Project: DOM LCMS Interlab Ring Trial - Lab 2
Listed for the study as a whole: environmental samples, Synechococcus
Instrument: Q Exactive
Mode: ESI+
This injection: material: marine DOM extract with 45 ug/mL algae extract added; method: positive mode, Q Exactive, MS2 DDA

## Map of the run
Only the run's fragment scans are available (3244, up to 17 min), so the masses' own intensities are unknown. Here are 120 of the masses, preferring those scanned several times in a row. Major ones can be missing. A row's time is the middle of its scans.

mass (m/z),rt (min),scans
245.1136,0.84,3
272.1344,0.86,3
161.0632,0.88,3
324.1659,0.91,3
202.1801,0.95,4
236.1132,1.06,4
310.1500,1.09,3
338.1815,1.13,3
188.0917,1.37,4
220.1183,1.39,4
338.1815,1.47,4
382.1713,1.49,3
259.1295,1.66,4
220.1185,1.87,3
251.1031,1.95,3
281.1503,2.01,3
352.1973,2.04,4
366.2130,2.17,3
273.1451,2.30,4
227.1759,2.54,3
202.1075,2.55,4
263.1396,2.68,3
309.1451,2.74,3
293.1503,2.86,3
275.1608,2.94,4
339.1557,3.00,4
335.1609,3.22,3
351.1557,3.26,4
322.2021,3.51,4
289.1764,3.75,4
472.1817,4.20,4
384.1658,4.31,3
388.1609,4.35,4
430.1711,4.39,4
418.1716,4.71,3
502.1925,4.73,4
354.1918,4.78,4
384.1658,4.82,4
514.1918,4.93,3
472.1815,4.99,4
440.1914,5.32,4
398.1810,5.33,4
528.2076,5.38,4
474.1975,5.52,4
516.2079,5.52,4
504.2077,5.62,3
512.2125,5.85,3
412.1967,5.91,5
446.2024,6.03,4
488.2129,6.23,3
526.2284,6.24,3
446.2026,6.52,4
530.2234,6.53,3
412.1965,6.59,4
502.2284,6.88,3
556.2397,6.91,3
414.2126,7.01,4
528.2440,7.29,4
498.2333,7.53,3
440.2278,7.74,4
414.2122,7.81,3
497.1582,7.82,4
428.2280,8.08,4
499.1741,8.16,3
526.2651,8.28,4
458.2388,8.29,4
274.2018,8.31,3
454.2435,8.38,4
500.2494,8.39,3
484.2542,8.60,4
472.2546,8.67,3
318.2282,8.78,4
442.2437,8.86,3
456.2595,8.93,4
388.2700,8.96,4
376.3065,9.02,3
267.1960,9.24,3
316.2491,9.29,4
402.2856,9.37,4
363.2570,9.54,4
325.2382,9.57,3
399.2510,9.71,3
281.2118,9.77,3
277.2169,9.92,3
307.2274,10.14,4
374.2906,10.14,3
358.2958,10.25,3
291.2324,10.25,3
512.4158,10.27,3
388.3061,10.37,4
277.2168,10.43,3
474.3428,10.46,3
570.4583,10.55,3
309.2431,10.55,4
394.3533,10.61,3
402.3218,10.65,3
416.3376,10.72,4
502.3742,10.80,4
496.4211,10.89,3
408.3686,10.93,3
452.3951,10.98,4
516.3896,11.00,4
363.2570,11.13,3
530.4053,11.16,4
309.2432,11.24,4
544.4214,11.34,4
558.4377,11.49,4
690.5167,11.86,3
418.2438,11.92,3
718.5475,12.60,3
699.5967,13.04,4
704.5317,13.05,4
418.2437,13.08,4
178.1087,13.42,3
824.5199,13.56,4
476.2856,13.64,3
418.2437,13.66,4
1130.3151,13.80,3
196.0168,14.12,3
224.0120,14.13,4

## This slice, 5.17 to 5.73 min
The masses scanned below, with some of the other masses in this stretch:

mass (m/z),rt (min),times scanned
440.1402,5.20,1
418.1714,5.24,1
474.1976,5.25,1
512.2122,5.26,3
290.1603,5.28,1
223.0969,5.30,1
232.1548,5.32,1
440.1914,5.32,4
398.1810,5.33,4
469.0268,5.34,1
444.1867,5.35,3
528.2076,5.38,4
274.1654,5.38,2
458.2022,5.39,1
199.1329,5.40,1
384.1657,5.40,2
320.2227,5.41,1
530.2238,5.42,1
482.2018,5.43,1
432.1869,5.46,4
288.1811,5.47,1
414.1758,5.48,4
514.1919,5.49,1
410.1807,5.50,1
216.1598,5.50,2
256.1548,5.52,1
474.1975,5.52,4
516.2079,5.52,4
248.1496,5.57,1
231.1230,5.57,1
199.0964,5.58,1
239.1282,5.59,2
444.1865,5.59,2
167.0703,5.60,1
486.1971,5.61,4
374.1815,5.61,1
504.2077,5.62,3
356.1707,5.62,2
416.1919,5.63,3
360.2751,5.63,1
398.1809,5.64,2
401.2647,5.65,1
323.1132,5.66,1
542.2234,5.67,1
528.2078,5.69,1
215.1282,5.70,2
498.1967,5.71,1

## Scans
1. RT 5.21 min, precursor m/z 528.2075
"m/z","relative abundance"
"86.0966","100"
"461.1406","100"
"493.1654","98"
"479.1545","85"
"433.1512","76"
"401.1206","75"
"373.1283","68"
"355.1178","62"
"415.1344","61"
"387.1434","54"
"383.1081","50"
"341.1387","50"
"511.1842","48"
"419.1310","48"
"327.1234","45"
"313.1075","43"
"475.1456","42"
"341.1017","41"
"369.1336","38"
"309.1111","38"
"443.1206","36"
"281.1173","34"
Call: Ion formula probably C24H34NO12+. A better scan would help confirm this.

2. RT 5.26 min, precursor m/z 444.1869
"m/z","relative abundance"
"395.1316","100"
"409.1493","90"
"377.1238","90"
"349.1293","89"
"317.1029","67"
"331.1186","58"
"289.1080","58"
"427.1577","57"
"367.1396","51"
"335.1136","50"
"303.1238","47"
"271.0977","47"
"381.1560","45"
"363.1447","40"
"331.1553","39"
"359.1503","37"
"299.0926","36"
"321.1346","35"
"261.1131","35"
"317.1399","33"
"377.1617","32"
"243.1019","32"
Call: Ion formula C20H30NO10+; adduct and structure open. (p = 1.00).
Assigned peaks:
- 243.1019 C15H15O3+
- 261.1131 C15H17O4+
- 299.0926 C17H15O5+
- 303.1238 C17H19O5+
- 317.1029 C17H17O6+
- 317.1399 C18H21O5+
- 321.1346 C17H21O6+
- 331.1186 C18H19O6+
- 331.1553 C19H23O5+
- 335.1136 C17H19O7+
- 349.1293 C18H21O7+
- 363.1447 C19H23O7+
- 367.1396 C18H23O8+ loss of C2H7NO2
- 377.1238 C19H21O8+
- 381.1560 C19H25O8+ loss of CH5NO2
- 409.1493 C20H25O9+ loss of H2O + NH3

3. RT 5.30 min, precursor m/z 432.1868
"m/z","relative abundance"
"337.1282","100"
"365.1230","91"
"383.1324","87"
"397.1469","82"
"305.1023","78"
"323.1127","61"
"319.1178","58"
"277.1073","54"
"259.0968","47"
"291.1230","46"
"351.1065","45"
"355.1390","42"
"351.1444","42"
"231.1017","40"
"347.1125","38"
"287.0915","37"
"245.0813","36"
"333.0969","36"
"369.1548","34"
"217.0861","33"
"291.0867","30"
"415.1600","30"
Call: Ion formula C19H30NO10+; adduct and structure open. (p = 0.96).
Assigned peaks:
- 217.0861 C13H13O3+
- 231.1017 C14H15O3+
- 287.0915 C16H15O5+
- 291.1230 C16H19O5+
- 305.1023 C16H17O6+
- 319.1178 C17H19O6+
- 323.1127 C16H19O7+
- 333.0969 C17H17O7+
- 337.1282 C17H21O7+
- 347.1125 C18H19O7+
- 351.1065 C17H19O8+
- 351.1444 C18H23O7+
- 355.1390 C17H23O8+ loss of C2H7NO2
- 365.1230 C18H21O8+
- 369.1548 C18H25O8+ loss of CH5NO2
- 383.1324 C18H23O9+
- 415.1600 C19H27O10+ loss of NH3

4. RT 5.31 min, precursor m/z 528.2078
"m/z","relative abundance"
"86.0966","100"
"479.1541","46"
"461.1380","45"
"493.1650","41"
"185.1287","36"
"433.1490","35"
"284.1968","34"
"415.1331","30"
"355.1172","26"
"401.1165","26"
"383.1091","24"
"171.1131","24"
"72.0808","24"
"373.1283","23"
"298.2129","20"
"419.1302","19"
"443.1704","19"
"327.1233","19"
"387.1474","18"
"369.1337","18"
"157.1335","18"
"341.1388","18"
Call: Ion formula probably C24H34NO12+. A better scan would help confirm this.

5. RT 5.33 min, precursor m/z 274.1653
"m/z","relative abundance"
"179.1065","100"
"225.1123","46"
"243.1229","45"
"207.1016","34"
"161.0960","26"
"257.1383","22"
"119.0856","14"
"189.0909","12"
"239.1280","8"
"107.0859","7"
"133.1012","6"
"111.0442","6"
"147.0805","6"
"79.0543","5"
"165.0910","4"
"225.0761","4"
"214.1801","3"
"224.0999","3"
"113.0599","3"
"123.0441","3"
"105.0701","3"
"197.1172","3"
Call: Likely formula C13H20O5 ([M+NH4]+, ion C13H24NO5+). (p = 0.99).
Assigned peaks:
- 79.0543 C6H7+
- 107.0859 C8H11+
- 111.0442 C6H7O2+
- 119.0856 C9H11+
- 133.1012 C10H13+
- 147.0805 C10H11O+
- 161.0960 C11H13O+
- 179.1065 C11H15O2+
- 189.0909 C12H13O2+
- 207.1016 C12H15O3+
- 225.1123 C12H17O4+
- 239.1280 C13H19O4+ loss of H2O + NH3
- 243.1229 C12H19O5+ loss of CH5N
- 257.1383 C13H21O5+ loss of NH3

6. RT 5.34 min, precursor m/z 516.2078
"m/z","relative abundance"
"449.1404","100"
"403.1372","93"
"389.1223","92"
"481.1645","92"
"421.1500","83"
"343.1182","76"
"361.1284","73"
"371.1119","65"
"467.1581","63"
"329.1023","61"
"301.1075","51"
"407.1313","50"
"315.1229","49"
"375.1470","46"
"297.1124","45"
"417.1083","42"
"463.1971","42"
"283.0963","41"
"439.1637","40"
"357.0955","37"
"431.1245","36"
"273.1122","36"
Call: Ion formula probably C23H34NO12+.

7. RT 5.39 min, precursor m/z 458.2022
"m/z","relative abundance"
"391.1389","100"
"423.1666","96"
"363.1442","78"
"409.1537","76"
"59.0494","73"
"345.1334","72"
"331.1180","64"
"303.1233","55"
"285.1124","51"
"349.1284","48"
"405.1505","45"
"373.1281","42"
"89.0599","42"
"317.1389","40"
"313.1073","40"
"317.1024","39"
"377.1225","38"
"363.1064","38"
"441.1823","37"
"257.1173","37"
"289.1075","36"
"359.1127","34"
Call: Likely formula C21H28O10 ([M+NH4]+, ion C21H32NO10+). (p = 0.94).
Assigned peaks:
- 59.0494 C3H7O+
- 89.0599 C4H9O2+
- 313.1073 C18H17O5+
- 317.1389 C18H21O5+
- 331.1180 C18H19O6+
- 345.1334 C19H21O6+
- 349.1284 C18H21O7+
- 359.1127 C19H19O7+
- 363.1064 C18H19O8+
- 363.1442 C19H23O7+
- 373.1281 C20H21O7+
- 377.1225 C19H21O8+
- 391.1389 C20H23O8+
- 423.1666 C21H27O9+ loss of H2O + NH3

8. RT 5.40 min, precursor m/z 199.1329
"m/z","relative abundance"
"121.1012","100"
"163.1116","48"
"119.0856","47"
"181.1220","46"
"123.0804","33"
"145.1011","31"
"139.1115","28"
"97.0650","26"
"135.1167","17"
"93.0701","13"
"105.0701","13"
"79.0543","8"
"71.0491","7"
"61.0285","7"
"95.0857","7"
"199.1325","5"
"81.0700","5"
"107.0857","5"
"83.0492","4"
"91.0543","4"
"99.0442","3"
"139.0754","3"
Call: Ion formula C11H19O3+; adduct and structure open. (p = 1.00).
Assigned peaks:
- 61.0285 C2H5O2+
- 71.0491 C4H7O+
- 79.0543 C6H7+
- 81.0700 C6H9+
- 93.0701 C7H9+
- 95.0857 C7H11+
- 97.0650 C6H9O+
- 105.0701 C8H9+
- 107.0857 C8H11+ loss of C3H8O3
- 119.0856 C9H11+
- 121.1012 C9H13+ loss of C2H6O3
- 135.1167 C10H15+ loss of CH2O2 + H2O
- 139.1115 C9H15O+ loss of C2H4O2
- 145.1011 C11H13+ loss of 3 H2O
- 163.1116 C11H15O+ loss of 2 H2O
- 181.1220 C11H17O2+ loss of H2O
- 199.1325 precursor

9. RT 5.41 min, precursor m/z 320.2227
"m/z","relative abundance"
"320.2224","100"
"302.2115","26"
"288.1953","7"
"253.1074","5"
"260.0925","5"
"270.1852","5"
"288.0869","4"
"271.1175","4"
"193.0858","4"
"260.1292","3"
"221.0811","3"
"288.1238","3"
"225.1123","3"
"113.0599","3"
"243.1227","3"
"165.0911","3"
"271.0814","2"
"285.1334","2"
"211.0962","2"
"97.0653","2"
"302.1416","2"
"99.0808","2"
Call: [M+H]+ of C19H29NO3; best candidate, uncertain: Dihydrotetrabenazine, COc1cc2c(cc1OC)C1CC(O)C(CC(C)C)CN1CC2. (p = 0.56). Likely class: Tetrahydroisoquinolines.
Ranked candidates for C19H29NO3 [M+H]+:
- Dihydrotetrabenazine, COc1cc2c(cc1OC)C1CC(O)C(CC(C)C)CN1CC2 (0.56)
- none of these (0.44)
Assigned peaks:
- 97.0653 C6H9O+
- 99.0808 C6H11O+
- 113.0599 C6H9O2+
- 165.0911 C10H13O2+
- 193.0858 C11H13O3+
- 270.1852 C18H24NO+
- 288.1953 C18H26NO2+ loss of CH4O
- 302.2115 C19H28NO2+ loss of H2O
- 320.2224 precursor

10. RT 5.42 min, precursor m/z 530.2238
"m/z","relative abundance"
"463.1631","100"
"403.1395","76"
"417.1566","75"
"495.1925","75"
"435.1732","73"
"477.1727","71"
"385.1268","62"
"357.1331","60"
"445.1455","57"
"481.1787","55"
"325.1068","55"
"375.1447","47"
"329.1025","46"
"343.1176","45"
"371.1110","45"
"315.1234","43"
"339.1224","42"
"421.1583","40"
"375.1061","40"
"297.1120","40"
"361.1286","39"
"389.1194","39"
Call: Ion formula probably C24H36NO12+.

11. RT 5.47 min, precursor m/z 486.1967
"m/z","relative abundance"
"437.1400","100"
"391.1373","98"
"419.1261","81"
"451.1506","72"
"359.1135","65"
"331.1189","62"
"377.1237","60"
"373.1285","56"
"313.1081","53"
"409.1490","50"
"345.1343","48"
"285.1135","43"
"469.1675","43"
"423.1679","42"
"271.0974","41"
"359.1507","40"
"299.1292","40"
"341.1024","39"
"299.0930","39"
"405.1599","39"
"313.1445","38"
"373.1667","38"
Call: Likely formula C22H28O11 ([M+NH4]+, ion C22H32NO11+).

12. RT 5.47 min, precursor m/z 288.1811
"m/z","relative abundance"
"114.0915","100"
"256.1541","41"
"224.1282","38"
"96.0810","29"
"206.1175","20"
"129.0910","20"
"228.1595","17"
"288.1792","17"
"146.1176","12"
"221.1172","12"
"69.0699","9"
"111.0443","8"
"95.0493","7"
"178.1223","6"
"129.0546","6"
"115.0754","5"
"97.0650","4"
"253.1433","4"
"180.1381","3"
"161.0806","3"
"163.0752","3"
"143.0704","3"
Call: Ion formula C14H26NO5+; adduct and structure open. (p = 1.00).
Assigned peaks:
- 69.0699 C5H9+
- 95.0493 C6H7O+
- 96.0810 C6H10N+
- 97.0650 C6H9O+
- 111.0443 C6H7O2+
- 114.0915 C6H12NO+
- 115.0754 C6H11O2+
- 129.0546 C6H9O3+
- 129.0910 C7H13O2+
- 146.1176 C7H16NO2+
- 178.1223 C11H16NO+
- 206.1175 C12H16NO2+
- 221.1172 C13H17O3+
- 224.1282 C12H18NO3+
- 228.1595 C12H22NO3+ loss of C2H4O2
- 256.1541 C13H22NO4+ loss of CH4O
- 288.1792 precursor

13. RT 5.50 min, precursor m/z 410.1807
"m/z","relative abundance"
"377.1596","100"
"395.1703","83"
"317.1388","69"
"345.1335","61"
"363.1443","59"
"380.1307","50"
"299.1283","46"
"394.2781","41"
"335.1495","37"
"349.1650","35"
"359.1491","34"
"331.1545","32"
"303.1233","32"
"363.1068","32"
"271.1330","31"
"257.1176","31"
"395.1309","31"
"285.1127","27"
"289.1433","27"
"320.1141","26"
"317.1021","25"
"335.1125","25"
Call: Ion formula probably C20H28NO8+. A better scan would help confirm this. (p = 0.66).
Assigned peaks:
- 257.1176 C16H17O3+
- 271.1330 C17H19O3+
- 285.1127 C17H17O4+
- 289.1433 C17H21O4+
- 299.1283 C18H19O4+
- 303.1233 C17H19O5+
- 317.1021 C17H17O6+
- 317.1388 C18H21O5+ loss of C2H7NO3
- 320.1141 C16H18NO6+ loss of C4H10O2
- 331.1545 C19H23O5+ loss of CH5NO3
- 335.1125 C17H19O7+ loss of C3H9NO
- 335.1495 C18H23O6+ loss of C2H5NO2
- 345.1335 C19H21O6+
- 349.1650 C19H25O6+ loss of CH3NO2
- 363.1443 C19H23O7+ loss of CH5NO

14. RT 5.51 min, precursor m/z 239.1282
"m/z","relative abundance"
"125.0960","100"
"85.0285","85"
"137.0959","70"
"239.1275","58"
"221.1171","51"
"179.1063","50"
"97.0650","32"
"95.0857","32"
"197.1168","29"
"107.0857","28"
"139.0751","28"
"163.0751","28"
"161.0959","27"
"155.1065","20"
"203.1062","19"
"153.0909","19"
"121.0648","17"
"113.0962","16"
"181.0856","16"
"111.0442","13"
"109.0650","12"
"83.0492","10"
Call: Ion formula C13H19O4+; adduct and structure open. (p = 1.00).
Assigned peaks:
- 83.0492 C5H7O+
- 85.0285 C4H5O2+
- 95.0857 C7H11+
- 97.0650 C6H9O+
- 107.0857 C8H11+
- 109.0650 C7H9O+
- 111.0442 C6H7O2+
- 113.0962 C7H13O+
- 121.0648 C8H9O+
- 125.0960 C8H13O+
- 137.0959 C9H13O+
- 139.0751 C8H11O2+
- 153.0909 C9H13O2+ loss of C4H6O2
- 155.1065 C9H15O2+ loss of C4H4O2
- 161.0959 C11H13O+ loss of C2H6O3
- 163.0751 C10H11O2+ loss of C3H8O2
- 179.1063 C11H15O2+ loss of C2H4O2
- 181.0856 C10H13O3+ loss of C3H6O
- 197.1168 C11H17O3+ loss of C2H2O
- 203.1062 C13H15O2+ loss of 2 H2O
- 221.1171 C13H17O3+ loss of H2O
- 239.1275 precursor

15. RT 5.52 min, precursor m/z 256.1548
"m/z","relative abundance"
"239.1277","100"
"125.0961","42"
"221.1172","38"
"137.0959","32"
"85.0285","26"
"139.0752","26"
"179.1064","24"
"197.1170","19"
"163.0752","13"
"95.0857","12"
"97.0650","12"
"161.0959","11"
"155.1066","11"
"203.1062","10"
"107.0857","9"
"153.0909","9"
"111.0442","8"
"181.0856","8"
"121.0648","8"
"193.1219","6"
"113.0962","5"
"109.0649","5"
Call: Ion formula C13H22NO4+; adduct and structure open. (p = 1.00).
Assigned peaks:
- 85.0285 C4H5O2+
- 95.0857 C7H11+
- 97.0650 C6H9O+
- 107.0857 C8H11+
- 109.0649 C7H9O+
- 111.0442 C6H7O2+
- 113.0962 C7H13O+
- 121.0648 C8H9O+
- 125.0961 C8H13O+
- 137.0959 C9H13O+
- 139.0752 C8H11O2+
- 153.0909 C9H13O2+
- 155.1066 C9H15O2+
- 161.0959 C11H13O+
- 163.0752 C10H11O2+
- 179.1064 C11H15O2+ loss of C2H7NO2
- 181.0856 C10H13O3+ loss of C3H9NO
- 193.1219 C12H17O2+ loss of CH5NO2
- 197.1170 C11H17O3+ loss of C2H5NO
- 203.1062 C13H15O2+ loss of 2 H2O + NH3
- 221.1172 C13H17O3+ loss of H2O + NH3
- 239.1277 C13H19O4+ loss of NH3

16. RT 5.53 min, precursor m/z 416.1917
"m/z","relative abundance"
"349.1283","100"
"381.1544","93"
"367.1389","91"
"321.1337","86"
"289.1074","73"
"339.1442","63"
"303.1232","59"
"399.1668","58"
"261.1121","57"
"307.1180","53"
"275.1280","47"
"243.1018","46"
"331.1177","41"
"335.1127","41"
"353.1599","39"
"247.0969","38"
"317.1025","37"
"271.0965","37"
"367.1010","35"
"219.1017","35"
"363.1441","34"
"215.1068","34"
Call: Ion formula C19H30NO9+; adduct and structure open. (p = 1.00).
Assigned peaks:
- 215.1068 C14H15O2+
- 219.1017 C13H15O3+
- 271.0965 C16H15O4+
- 275.1280 C16H19O4+
- 289.1074 C16H17O5+
- 303.1232 C17H19O5+
- 307.1180 C16H19O6+
- 317.1025 C17H17O6+
- 321.1337 C17H21O6+
- 331.1177 C18H19O6+
- 335.1127 C17H19O7+
- 339.1442 C17H23O7+ loss of C2H7NO2
- 349.1283 C18H21O7+
- 353.1599 C18H25O7+ loss of CH5NO2
- 363.1441 C19H23O7+ loss of 2 H2O + NH3
- 367.1389 C18H23O8+
- 381.1544 C19H25O8+ loss of H2O + NH3
- 399.1668 C19H27O9+ loss of NH3

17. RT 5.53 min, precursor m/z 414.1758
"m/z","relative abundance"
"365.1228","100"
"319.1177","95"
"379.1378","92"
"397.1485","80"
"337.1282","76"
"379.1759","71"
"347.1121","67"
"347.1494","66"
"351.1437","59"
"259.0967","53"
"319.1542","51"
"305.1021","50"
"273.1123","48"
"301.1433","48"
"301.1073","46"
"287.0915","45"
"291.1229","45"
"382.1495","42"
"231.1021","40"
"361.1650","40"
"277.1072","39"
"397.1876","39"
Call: Ion formula C19H28NO9+; adduct and structure open. (p = 1.00).
Assigned peaks:
- 231.1021 C14H15O3+
- 273.1123 C16H17O4+
- 277.1072 C15H17O5+
- 287.0915 C16H15O5+
- 291.1229 C16H19O5+
- 301.1073 C17H17O5+
- 301.1433 C18H21O4+
- 305.1021 C16H17O6+
- 319.1177 C17H19O6+
- 319.1542 C18H23O5+ loss of CH5NO4
- 337.1282 C17H21O7+ loss of C2H7NO2
- 347.1121 C18H19O7+
- 351.1437 C18H23O7+ loss of CH5NO2
- 365.1228 C18H21O8+
- 379.1378 C19H23O8+ loss of H2O + NH3
- 382.1495 C18H24NO8+ loss of CH4O
- 397.1485 C19H25O9+ loss of NH3

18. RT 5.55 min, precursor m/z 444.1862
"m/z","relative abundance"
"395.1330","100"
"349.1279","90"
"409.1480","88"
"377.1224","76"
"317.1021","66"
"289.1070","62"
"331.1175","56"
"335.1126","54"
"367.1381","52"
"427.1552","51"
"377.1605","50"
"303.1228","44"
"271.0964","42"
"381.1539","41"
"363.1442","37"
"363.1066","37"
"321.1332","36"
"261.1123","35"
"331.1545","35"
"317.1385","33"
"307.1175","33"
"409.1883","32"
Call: Likely formula C20H26O10 ([M+NH4]+, ion C20H30NO10+). (p = 0.92).
Assigned peaks:
- 261.1123 C15H17O4+
- 303.1228 C17H19O5+
- 307.1175 C16H19O6+
- 317.1021 C17H17O6+
- 317.1385 C18H21O5+
- 321.1332 C17H21O6+
- 331.1175 C18H19O6+
- 331.1545 C19H23O5+
- 335.1126 C17H19O7+
- 349.1279 C18H21O7+
- 363.1066 C18H19O8+
- 363.1442 C19H23O7+
- 367.1381 C18H23O8+ loss of C2H7NO2
- 377.1224 C19H21O8+
- 381.1539 C19H25O8+ loss of CH5NO2
- 395.1330 C19H23O9+
- 409.1480 C20H25O9+ loss of H2O + NH3

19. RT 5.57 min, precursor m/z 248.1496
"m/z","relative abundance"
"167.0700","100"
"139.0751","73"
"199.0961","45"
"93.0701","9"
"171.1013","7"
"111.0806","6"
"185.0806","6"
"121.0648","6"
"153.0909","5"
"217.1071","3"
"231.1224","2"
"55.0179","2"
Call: Likely formula C11H18O5 ([M+NH4]+, ion C11H22NO5+). (p = 0.99). Likely class: Keto acids and derivatives.
Assigned peaks:
- 93.0701 C7H9+
- 111.0806 C7H11O+
- 121.0648 C8H9O+
- 139.0751 C8H11O2+
- 153.0909 C9H13O2+
- 167.0700 C9H11O3+
- 171.1013 C9H15O3+ loss of C2H7NO2
- 185.0806 C9H13O4+
- 199.0961 C10H15O4+

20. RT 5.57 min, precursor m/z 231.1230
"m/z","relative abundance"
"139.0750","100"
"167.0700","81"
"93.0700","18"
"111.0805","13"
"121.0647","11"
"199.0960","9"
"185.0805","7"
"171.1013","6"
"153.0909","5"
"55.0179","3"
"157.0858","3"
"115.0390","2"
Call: Comes out with scan 19, and the two masses fit one molecule, C11H18O5, as [M+NH4]+ there and [M+H]+ here. That would make the ion C11H19O5+.
Ranked candidates for C11H18O5 [M+H]+:
- dimethyl 4-oxononanedioate, COC(=O)CCCCC(=O)CCC(=O)OC (0.18)
- none of these (0.82)
Assigned peaks:
- 93.0700 C7H9+
- 111.0805 C7H11O+
- 121.0647 C8H9O+
- 139.0750 C8H11O2+ loss of C3H8O3
- 153.0909 C9H13O2+ loss of C2H6O3
- 167.0700 C9H11O3+
- 171.1013 C9H15O3+ loss of C2H4O2
- 185.0805 C9H13O4+ loss of C2H6O
- 199.0960 C10H15O4+ loss of CH4O

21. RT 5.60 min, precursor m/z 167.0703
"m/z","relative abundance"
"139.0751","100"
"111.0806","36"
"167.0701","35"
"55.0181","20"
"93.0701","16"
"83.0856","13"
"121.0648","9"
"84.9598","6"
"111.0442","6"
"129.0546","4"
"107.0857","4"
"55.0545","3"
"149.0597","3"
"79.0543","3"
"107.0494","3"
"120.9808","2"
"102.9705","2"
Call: Ion formula C9H11O3+; adduct and structure open. (p = 1.00).
Assigned peaks:
- 55.0181 C3H3O+
- 83.0856 C6H11+ loss of C3O3
- 93.0701 C7H9+ loss of C2H2O3
- 111.0442 C6H7O2+ loss of C3H4O
- 111.0806 C7H11O+ loss of C2O2
- 121.0648 C8H9O+ loss of CH2O2
- 139.0751 C8H11O2+ loss of CO
- 167.0701 precursor

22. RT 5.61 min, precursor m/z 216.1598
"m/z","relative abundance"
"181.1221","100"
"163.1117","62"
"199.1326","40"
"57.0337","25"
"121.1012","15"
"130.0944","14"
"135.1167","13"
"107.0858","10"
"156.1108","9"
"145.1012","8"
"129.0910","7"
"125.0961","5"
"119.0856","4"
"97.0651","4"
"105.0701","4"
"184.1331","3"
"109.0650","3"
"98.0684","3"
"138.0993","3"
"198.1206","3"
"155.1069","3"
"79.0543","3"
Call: Likely formula C11H18O3 ([M+NH4]+, ion C11H22NO3+). (p = 0.97).
Ranked candidates for C11H18O3 [M+NH4]+:
- CCC(=O)CCCCC1CCC(=O)O1 (in silico) (0.13)
- 5-(6-oxoheptyl)oxolan-2-one, CC(=O)CCCCCC1CCC(=O)O1 (0.06)
- none of these (0.81)
Assigned peaks:
- 57.0337 C3H5O+
- 97.0651 C6H9O+
- 105.0701 C8H9+
- 107.0858 C8H11+
- 119.0856 C9H11+
- 121.1012 C9H13+
- 125.0961 C8H13O+ loss of C3H9NO2
- 129.0910 C7H13O2+ loss of C4H9NO
- 135.1167 C10H15+
- 145.1012 C11H13+
- 163.1117 C11H15O+ loss of 2 H2O + NH3
- 181.1221 C11H17O2+ loss of H2O + NH3
- 199.1326 C11H19O3+ loss of NH3

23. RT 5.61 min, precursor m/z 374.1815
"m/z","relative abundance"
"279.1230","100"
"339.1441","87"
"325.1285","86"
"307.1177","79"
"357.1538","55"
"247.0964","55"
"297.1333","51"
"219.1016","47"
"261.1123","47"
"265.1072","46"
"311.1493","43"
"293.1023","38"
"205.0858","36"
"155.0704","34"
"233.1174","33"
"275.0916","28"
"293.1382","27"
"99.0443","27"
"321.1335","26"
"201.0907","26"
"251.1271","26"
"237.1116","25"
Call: Likely formula C17H24O8 ([M+NH4]+, ion C17H28NO8+). (p = 0.97).
Assigned peaks:
- 99.0443 C5H7O2+
- 155.0704 C8H11O3+
- 201.0907 C13H13O2+
- 205.0858 C12H13O3+
- 233.1174 C14H17O3+
- 237.1116 C13H17O4+
- 247.0964 C14H15O4+
- 251.1271 C14H19O4+
- 261.1123 C15H17O4+
- 265.1072 C14H17O5+
- 275.0916 C15H15O5+
- 279.1230 C15H19O5+
- 293.1023 C15H17O6+
- 293.1382 C16H21O5+
- 297.1333 C15H21O6+ loss of C2H7NO2
- 307.1177 C16H19O6+
- 311.1493 C16H23O6+ loss of CH5NO2
- 321.1335 C17H21O6+ loss of 2 H2O + NH3
- 325.1285 C16H21O7+
- 339.1441 C17H23O7+ loss of H2O + NH3
- 357.1538 C17H25O8+ loss of NH3

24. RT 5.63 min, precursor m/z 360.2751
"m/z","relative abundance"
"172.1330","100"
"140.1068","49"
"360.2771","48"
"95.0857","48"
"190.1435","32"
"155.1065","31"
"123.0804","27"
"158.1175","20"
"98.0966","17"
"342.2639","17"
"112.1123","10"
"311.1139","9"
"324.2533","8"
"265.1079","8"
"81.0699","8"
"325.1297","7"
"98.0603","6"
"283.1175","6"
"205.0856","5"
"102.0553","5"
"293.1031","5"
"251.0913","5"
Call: Likely formula C19H37NO5 ([M+H]+, ion C19H38NO5+). (p = 0.99).
Assigned peaks:
- 81.0699 C6H9+
- 95.0857 C7H11+
- 98.0603 C5H8NO+
- 98.0966 C6H12N+
- 102.0553 C4H8NO2+
- 112.1123 C7H14N+
- 140.1068 C8H14NO+
- 155.1065 C9H15O2+
- 158.1175 C8H16NO2+
- 172.1330 C9H18NO2+
- 190.1435 C9H20NO3+
- 324.2533 C19H34NO3+ loss of 2 H2O
- 342.2639 C19H36NO4+ loss of H2O
- 360.2771 precursor

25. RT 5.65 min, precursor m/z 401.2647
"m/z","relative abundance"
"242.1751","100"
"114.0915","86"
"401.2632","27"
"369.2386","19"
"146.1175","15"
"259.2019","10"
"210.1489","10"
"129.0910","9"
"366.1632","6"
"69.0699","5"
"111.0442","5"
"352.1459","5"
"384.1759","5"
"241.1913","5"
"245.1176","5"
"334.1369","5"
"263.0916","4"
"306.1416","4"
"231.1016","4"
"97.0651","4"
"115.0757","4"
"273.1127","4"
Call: [M+H]+ of C20H36N2O6; a weak lead is COC(=O)CCCCCNC(=O)CCCCC(=O)NCCCCCC(=O)OC or something close to it. (p = 0.52). Likely class: Fatty Acyls.
Assigned peaks:
- 69.0699 C5H9+
- 111.0442 C6H7O2+
- 114.0915 C6H12NO+
- 129.0910 C7H13O2+
- 146.1175 C7H16NO2+
- 210.1489 C12H20NO2+
- 241.1913 C13H25N2O2+
- 242.1751 C13H24NO3+
- 259.2019 C13H27N2O3+
- 369.2386 C19H33N2O5+ loss of CH4O
- 401.2632 precursor

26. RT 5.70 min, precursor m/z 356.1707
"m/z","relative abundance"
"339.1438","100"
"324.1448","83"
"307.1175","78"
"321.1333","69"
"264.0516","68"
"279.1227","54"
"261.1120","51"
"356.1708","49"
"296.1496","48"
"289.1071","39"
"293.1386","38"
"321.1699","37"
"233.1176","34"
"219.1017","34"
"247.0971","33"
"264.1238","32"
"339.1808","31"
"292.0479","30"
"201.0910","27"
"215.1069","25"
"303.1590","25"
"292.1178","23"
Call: Ion formula C17H26NO7+; adduct and structure open. (p = 1.00).
Assigned peaks:
- 215.1069 C14H15O2+
- 219.1017 C13H15O3+
- 233.1176 C14H17O3+
- 247.0971 C14H15O4+
- 261.1120 C15H17O4+
- 264.1238 C14H18NO4+ loss of C3H8O3
- 279.1227 C15H19O5+ loss of C2H7NO2
- 289.1071 C16H17O5+
- 292.1178 C15H18NO5+
- 293.1386 C16H21O5+ loss of CH5NO2
- 296.1496 C15H22NO5+ loss of C2H4O2
- 307.1175 C16H19O6+
- 321.1333 C17H21O6+ loss of H2O + NH3
- 324.1448 C16H22NO6+ loss of CH4O
- 339.1438 C17H23O7+ loss of NH3
- 356.1708 precursor

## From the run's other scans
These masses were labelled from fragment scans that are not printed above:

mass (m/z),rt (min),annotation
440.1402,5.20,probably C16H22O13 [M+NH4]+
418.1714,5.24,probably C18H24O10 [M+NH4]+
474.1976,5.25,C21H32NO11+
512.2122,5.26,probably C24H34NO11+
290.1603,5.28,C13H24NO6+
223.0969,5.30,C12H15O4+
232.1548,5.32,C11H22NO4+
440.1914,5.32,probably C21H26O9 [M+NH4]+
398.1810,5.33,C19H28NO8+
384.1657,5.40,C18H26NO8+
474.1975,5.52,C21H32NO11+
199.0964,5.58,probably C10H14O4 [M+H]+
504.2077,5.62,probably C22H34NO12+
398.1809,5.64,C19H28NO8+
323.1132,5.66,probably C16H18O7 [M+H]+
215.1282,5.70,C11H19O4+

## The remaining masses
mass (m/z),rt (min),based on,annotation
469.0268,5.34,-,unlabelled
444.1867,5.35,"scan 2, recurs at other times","C20H30NO10+ (perhaps background, or a peak's tail)"
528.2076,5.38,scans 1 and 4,tentatively C24H34NO12+
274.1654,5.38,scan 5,probably C13H20O5 [M+NH4]+
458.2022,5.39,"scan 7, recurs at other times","probably C21H28O10 [M+NH4]+ (perhaps background, or a peak's tail)"
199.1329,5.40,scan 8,C11H19O3+
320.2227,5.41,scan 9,"tentatively Dihydrotetrabenazine, C19H29NO3 [M+H]+"
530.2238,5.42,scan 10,tentatively C24H36NO12+
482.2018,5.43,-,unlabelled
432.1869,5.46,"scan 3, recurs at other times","C19H30NO10+ (perhaps background, or a peak's tail)"
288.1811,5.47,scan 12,C14H26NO5+
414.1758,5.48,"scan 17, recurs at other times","C19H28NO9+ (perhaps background, or a peak's tail)"
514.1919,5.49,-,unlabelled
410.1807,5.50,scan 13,tentatively C20H28NO8+
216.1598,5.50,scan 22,probably C11H18O3 [M+NH4]+
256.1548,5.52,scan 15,C13H22NO4+
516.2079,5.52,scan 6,tentatively C23H34NO12+
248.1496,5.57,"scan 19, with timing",probably [M+NH4]+ of the molecule that gives 231.1230 (C11H18O5)
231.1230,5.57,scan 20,probably C11H18O5 [M+H]+
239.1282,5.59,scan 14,C13H19O4+
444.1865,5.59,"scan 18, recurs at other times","probably C20H26O10 [M+NH4]+ (perhaps background, or a peak's tail)"
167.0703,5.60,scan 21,C9H11O3+
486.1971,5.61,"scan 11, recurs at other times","probably C22H28O11 [M+NH4]+ (perhaps background, or a peak's tail)"
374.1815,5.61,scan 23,probably C17H24O8 [M+NH4]+
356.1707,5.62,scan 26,C17H26NO7+
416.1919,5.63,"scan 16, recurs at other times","C19H30NO9+ (perhaps background, or a peak's tail)"
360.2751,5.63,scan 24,probably C19H37NO5 [M+H]+
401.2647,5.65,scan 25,"tentatively COC(=O)CCCCCNC(=O)CCCCC(=O)NCCCCCC(=O)OC or an isomer, C20H36N2O6 [M+H]+, usually a lab contaminant"
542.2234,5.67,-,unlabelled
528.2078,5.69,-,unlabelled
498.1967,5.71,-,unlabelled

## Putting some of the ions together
- At 5.57 min, 2 masses probably come from one molecule, C11H18O5: 231.1230 [M+H]+ and 248.1496 [M+NH4]+.